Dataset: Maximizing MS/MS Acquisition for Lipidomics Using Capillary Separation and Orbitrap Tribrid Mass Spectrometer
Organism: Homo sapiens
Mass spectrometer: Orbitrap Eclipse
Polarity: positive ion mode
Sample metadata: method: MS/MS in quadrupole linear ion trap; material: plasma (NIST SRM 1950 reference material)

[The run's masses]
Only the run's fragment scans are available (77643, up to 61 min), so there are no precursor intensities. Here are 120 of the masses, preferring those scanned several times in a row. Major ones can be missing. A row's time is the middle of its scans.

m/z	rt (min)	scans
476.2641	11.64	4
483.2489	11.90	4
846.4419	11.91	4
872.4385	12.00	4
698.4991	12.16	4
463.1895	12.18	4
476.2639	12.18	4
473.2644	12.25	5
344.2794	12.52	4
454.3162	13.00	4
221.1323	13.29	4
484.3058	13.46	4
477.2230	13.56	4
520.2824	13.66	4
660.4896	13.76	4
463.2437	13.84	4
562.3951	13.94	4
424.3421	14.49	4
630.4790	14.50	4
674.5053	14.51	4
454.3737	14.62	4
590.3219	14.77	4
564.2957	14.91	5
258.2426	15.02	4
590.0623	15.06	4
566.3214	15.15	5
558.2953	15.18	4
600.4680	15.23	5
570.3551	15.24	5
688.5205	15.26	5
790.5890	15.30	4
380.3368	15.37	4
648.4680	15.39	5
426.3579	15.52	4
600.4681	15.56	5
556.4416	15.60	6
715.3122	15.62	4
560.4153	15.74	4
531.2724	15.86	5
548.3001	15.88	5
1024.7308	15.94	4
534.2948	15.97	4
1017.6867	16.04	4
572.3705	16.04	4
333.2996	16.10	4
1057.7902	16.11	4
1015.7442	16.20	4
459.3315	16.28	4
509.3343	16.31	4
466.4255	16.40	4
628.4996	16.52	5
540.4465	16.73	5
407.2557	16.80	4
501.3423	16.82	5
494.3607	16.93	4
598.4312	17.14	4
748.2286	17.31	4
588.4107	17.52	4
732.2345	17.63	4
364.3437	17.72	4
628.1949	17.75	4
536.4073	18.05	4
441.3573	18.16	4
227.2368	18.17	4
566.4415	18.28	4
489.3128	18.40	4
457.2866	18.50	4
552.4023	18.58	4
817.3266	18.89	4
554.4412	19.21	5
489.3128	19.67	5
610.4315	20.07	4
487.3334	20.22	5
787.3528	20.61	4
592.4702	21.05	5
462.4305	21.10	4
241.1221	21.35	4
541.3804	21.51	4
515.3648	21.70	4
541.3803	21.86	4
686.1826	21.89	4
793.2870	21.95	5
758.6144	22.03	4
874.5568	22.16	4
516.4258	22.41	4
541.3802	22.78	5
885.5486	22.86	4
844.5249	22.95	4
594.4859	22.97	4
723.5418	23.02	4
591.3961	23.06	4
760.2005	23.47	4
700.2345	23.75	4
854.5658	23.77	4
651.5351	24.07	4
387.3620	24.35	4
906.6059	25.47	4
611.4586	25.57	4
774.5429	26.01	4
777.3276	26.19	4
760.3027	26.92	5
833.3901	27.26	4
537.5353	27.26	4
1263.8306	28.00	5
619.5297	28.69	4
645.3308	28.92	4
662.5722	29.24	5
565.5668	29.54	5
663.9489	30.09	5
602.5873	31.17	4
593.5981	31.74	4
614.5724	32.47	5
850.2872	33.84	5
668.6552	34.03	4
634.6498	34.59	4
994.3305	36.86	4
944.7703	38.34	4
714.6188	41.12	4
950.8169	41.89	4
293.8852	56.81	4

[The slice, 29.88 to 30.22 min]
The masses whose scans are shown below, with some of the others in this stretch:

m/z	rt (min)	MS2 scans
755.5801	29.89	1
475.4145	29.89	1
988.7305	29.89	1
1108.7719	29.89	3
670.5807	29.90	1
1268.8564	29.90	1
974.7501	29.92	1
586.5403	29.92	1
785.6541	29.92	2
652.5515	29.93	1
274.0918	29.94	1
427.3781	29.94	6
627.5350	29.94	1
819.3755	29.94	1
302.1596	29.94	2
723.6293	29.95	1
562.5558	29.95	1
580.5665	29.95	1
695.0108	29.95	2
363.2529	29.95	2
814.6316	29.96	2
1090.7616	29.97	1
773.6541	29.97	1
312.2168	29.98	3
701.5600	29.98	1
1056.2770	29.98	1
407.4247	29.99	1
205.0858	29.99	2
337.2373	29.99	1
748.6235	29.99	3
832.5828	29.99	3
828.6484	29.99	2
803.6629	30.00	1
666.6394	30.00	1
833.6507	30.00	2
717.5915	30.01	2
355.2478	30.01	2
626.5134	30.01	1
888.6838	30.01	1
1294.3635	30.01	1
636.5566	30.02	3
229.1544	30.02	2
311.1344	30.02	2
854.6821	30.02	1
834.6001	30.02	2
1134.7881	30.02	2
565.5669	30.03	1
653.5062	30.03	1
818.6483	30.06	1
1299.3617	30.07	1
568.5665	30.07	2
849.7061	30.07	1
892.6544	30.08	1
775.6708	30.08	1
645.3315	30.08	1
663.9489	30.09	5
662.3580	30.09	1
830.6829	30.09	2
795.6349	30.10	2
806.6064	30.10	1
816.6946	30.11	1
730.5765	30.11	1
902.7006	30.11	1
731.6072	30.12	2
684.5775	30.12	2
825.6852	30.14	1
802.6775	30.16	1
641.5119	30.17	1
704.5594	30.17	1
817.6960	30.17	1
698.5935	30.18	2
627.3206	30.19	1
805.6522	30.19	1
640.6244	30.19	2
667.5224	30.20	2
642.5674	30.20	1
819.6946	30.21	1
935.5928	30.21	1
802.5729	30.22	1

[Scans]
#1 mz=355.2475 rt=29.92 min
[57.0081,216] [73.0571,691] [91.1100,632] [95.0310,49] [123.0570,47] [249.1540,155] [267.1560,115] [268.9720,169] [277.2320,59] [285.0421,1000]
Tentative composition C20H35O5+. This ion alone may not settle the call. Much of the strong signal is not assigned to this ion.

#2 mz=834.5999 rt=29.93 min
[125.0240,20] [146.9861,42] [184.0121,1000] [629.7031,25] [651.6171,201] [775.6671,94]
Tentative composition C48H85NO8P+. (p = 0.52)

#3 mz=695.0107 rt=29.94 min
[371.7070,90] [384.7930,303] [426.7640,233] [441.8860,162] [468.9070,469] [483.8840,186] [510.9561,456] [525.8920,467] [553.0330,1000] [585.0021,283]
Likely inorganic or metal-containing ion. (p = 0.65)

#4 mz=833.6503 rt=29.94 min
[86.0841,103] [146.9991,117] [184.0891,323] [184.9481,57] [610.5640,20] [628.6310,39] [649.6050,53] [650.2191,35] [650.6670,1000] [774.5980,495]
Likely formula C47H91N2O6P ([M+Na]+, ion C47H91N2NaO6P+). (p = 0.89). Class: Sphingolipids. A better scan would help confirm this.
Peak assignments: 774.5980: C44H84N2NaO5P+•

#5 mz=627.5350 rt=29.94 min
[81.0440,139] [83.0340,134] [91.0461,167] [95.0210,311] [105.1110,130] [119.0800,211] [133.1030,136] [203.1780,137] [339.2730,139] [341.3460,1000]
Not annotated.

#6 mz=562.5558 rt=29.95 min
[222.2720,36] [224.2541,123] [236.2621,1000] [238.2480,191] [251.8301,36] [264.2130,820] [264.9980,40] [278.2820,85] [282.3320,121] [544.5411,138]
Tentative composition C37H72NO2+. This ion alone may not settle the call. Much of the strong signal is not assigned to this ion.

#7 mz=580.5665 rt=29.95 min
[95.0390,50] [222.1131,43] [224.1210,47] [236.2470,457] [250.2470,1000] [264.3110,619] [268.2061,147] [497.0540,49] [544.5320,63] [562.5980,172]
Tentative composition C37H74NO3+. Much of the strong signal is not assigned to this ion.

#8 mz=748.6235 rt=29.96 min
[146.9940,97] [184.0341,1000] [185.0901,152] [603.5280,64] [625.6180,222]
Tentative composition C42H87NO7P+. A better scan would help confirm this. Much of the strong signal is not assigned to this ion.

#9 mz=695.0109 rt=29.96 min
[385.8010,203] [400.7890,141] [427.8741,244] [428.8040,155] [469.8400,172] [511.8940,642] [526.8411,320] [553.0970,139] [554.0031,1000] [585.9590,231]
Likely inorganic or metal-containing ion. (p = 0.65)

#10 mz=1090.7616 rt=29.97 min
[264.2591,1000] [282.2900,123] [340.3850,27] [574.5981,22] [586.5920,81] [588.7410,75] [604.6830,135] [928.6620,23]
Tentative composition C58H108NO17+. This ion alone may not settle the call. Much of the strong signal is not assigned to this ion.

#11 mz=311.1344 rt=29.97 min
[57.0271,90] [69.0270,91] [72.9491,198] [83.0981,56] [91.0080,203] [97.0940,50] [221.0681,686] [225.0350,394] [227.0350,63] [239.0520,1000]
Likely siloxane background ion. A better scan would help confirm this. (p = 0.93)

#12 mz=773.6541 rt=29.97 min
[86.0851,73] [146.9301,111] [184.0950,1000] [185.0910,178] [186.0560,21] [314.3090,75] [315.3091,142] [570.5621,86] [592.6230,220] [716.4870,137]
Composition C44H90N2O6P+; not identified further. A better scan would help confirm this.

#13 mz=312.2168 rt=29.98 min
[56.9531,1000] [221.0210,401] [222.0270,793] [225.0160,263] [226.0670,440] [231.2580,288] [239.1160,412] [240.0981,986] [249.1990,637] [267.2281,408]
Tentative composition C17H30NO4+. Much of the strong signal is not assigned to this ion.

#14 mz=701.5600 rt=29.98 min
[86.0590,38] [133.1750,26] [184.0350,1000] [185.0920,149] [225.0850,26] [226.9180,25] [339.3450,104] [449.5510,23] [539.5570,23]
Tentative composition C39H78N2O6P+. A better scan would help confirm this.

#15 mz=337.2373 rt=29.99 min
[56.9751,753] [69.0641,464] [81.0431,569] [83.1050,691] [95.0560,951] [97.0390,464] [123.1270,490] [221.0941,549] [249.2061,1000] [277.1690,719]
Tentative composition C20H33O4+. Much of the strong signal is not assigned to this ion.

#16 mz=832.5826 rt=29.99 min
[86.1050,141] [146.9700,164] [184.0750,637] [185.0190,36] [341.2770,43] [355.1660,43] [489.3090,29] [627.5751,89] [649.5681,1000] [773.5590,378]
Likely formula C46H84NO8P ([M+Na]+, ion C46H84NNaO8P+). A better scan would help confirm this. (p = 0.88).
Peak assignments: 184.0750: C12H10NO+; 649.5681: C41H78O3P+

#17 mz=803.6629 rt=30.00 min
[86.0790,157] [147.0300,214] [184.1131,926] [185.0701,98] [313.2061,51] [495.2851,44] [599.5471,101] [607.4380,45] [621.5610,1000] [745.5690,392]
Composition C45H92N2O7P+; not identified further. A better scan would help confirm this.

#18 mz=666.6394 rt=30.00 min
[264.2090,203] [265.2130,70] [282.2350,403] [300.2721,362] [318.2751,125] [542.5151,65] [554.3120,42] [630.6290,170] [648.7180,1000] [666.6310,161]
Tentative composition C42H84NO4+. Much of the strong signal is not assigned to this ion.

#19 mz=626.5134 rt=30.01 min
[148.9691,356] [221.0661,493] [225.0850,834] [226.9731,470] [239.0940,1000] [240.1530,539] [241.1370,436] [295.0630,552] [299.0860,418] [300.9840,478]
Tentative composition C40H68NO4+.

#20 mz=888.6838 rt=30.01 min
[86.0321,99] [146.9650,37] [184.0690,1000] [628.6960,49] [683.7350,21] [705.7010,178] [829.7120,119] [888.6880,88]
Tentative composition C53H95NO7P+.

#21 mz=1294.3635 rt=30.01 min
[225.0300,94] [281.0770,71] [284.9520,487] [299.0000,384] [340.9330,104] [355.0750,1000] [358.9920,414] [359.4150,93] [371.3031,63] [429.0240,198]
Likely siloxane background ion. A better scan would help confirm this. (p = 0.93)

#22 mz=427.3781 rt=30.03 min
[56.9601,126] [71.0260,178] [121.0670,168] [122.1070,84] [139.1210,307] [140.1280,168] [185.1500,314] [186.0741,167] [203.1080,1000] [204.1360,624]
Composition C26H51O4+; not identified further. A better scan would help confirm this.

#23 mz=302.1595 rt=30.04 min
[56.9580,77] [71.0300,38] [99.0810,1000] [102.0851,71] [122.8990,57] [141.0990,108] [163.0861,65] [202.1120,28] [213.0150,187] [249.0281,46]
Likely formula C14H20O6 ([M+NH4]+, ion C14H24NO6+). A better scan would help confirm this. (p = 0.88).
Peak assignments: 99.0810: C6H11O+

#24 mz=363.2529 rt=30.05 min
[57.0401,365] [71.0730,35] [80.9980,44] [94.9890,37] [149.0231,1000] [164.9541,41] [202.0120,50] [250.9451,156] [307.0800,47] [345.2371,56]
Likely Diheptyl phthalate, CCCCCCCOC(=O)c1ccccc1C(=O)OCCCCCCC or a close isomer (C22H34O4, [M+H]+). (p = 0.76).
Peak assignments: 149.0231: C8H5O3+
Structure candidates for C22H34O4 [M+H]+, most likely first: 0.32 Diheptyl phthalate, CCCCCCCOC(=O)c1ccccc1C(=O)OCCCCCCC; 0.11 Diisoheptyl phthalate, CC(C)CCCCOC(=O)c1ccccc1C(=O)OCCCCC(C)C; 0.04 Butyl decyl phthalate, CCCCCCCCCCOC(=O)c1ccccc1C(=O)OCCCC; 0.53 not listed

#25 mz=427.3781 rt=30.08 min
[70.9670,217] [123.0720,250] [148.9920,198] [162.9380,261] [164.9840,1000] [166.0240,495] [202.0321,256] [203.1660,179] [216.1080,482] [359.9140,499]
Composition C26H51O4+; not identified further. A better scan would help confirm this. Much of the strong signal is not assigned to this ion.

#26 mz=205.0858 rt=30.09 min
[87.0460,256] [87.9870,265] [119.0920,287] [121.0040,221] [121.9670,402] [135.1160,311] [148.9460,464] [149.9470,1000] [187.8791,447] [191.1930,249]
Tentative composition C12H13O3+. Much of the strong signal is not assigned to this ion.

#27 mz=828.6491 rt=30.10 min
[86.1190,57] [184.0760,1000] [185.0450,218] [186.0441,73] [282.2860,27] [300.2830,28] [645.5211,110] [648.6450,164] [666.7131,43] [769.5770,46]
Tentative composition C47H91NO8P+.
Peak assignments: 184.0760: C12H10NO+; 645.5211: C37H74O6P+

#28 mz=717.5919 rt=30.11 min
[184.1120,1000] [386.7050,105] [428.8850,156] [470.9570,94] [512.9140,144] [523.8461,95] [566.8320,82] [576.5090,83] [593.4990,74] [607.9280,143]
Tentative composition C40H82N2O6P+. A better scan would help confirm this. (p = 0.79).
Peak assignments: 184.1120: C13H14N+; 576.5090: C33H71NO4P+; 593.4990: C32H70N2O5P+

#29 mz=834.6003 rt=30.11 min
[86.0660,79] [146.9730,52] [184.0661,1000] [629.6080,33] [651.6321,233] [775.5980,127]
Tentative composition C48H85NO8P+.

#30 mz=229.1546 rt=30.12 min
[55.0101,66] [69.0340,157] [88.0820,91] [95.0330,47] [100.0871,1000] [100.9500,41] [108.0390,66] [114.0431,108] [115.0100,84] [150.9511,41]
Tentative composition C11H21N2O3+. A better scan would help confirm this. (p = 0.79).
Peak assignments: 69.0340: C4H5O+

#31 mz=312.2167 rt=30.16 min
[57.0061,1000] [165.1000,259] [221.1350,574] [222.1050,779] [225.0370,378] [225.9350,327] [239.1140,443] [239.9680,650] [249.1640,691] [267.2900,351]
Tentative composition C17H30NO4+. Much of the strong signal is not assigned to this ion.

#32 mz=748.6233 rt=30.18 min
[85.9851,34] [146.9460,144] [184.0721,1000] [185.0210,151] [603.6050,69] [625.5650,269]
ether phosphatidylcholine; PC O-34:0; C42H86NO7P; [M+H]+. Only the total of carbons and double bonds is known.
Peak assignments: 184.0721: C5H15NO4P+; 185.0210: C4H10O6P+; 603.6050: C41H79O2+; 625.5650: C39H78O3P+

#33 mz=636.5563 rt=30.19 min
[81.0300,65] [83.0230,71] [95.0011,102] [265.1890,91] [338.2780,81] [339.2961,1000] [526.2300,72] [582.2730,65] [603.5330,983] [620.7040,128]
Composition C39H74NO5+; not identified further. Much of the strong signal is not assigned to this ion.

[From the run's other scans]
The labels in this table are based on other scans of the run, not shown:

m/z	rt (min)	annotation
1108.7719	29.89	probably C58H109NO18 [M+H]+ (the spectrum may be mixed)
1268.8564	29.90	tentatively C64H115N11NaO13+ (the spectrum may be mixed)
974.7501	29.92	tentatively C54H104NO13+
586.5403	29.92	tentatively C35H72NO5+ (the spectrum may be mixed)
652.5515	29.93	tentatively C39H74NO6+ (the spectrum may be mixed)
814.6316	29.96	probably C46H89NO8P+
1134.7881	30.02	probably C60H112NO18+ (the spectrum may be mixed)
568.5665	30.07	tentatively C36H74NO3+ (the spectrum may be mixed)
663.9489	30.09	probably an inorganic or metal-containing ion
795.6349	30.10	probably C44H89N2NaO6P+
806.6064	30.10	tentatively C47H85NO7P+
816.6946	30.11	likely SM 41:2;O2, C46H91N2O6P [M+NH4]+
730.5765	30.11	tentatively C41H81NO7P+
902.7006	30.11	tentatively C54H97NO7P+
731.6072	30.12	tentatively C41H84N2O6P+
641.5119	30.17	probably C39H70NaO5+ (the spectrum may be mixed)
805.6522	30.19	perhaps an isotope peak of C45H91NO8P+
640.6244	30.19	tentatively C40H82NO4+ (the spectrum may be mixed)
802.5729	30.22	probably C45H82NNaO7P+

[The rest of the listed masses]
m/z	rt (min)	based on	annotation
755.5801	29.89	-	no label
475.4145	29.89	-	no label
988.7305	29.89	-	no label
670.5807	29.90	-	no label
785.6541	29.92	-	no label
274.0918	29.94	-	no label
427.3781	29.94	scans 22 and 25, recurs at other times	probably C26H51O4+ (perhaps background, or a peak's tail)
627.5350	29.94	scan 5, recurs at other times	no label (perhaps background, or a peak's tail)
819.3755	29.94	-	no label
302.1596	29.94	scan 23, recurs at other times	probably C14H20O6 [M+NH4]+ (perhaps background, or a peak's tail)
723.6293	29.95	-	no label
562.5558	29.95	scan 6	tentatively C37H72NO2+ (the spectrum may be mixed)
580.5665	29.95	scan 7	tentatively C37H74NO3+ (the spectrum may be mixed)
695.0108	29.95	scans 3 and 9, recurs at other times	probably an inorganic or metal-containing ion (perhaps background, or a peak's tail)
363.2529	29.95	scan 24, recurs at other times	likely Diheptyl phthalate or an isomer, C22H34O4 [M+H]+, usually a lab contaminant (perhaps background, or a peak's tail)
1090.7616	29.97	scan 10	tentatively C58H108NO17+ (the spectrum may be mixed)
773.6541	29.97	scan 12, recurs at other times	probably C44H90N2O6P+ (perhaps background, or a peak's tail)
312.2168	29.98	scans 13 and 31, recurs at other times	tentatively C17H30NO4+ (the spectrum may be mixed) (perhaps background, or a peak's tail)
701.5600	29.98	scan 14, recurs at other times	tentatively C39H78N2O6P+ (perhaps background, or a peak's tail)
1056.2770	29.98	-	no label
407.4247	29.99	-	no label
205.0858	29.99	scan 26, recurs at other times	tentatively C12H13O3+ (the spectrum may be mixed) (perhaps background, or a peak's tail)
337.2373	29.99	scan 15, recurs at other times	tentatively C20H33O4+ (the spectrum may be mixed) (perhaps background, or a peak's tail)
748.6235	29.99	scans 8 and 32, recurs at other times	PC O-34:0, C42H86NO7P [M+H]+ (perhaps background, or a peak's tail)
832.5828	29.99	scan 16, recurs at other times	probably C46H84NO8P [M+Na]+ (perhaps background, or a peak's tail)
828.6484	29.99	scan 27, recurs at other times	tentatively C47H91NO8P+ (perhaps background, or a peak's tail)
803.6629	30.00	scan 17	probably C45H92N2O7P+
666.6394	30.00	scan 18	tentatively C42H84NO4+ (the spectrum may be mixed)
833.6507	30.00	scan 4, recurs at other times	probably C47H91N2O6P [M+Na]+ (perhaps background, or a peak's tail)
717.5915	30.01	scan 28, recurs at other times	tentatively C40H82N2O6P+ (perhaps background, or a peak's tail)
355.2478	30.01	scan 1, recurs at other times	tentatively C20H35O5+ (the spectrum may be mixed) (perhaps background, or a peak's tail)
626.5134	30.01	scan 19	tentatively C40H68NO4+
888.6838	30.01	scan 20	tentatively C53H95NO7P+
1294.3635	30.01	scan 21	probably a siloxane background ion
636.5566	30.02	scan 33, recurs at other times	probably C39H74NO5+ (the spectrum may be mixed) (perhaps background, or a peak's tail)
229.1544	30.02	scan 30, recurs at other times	tentatively C11H21N2O3+ (perhaps background, or a peak's tail)
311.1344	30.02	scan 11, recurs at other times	probably a siloxane background ion (perhaps background, or a peak's tail)
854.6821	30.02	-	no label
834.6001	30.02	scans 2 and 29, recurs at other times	tentatively C48H85NO8P+ (perhaps background, or a peak's tail)
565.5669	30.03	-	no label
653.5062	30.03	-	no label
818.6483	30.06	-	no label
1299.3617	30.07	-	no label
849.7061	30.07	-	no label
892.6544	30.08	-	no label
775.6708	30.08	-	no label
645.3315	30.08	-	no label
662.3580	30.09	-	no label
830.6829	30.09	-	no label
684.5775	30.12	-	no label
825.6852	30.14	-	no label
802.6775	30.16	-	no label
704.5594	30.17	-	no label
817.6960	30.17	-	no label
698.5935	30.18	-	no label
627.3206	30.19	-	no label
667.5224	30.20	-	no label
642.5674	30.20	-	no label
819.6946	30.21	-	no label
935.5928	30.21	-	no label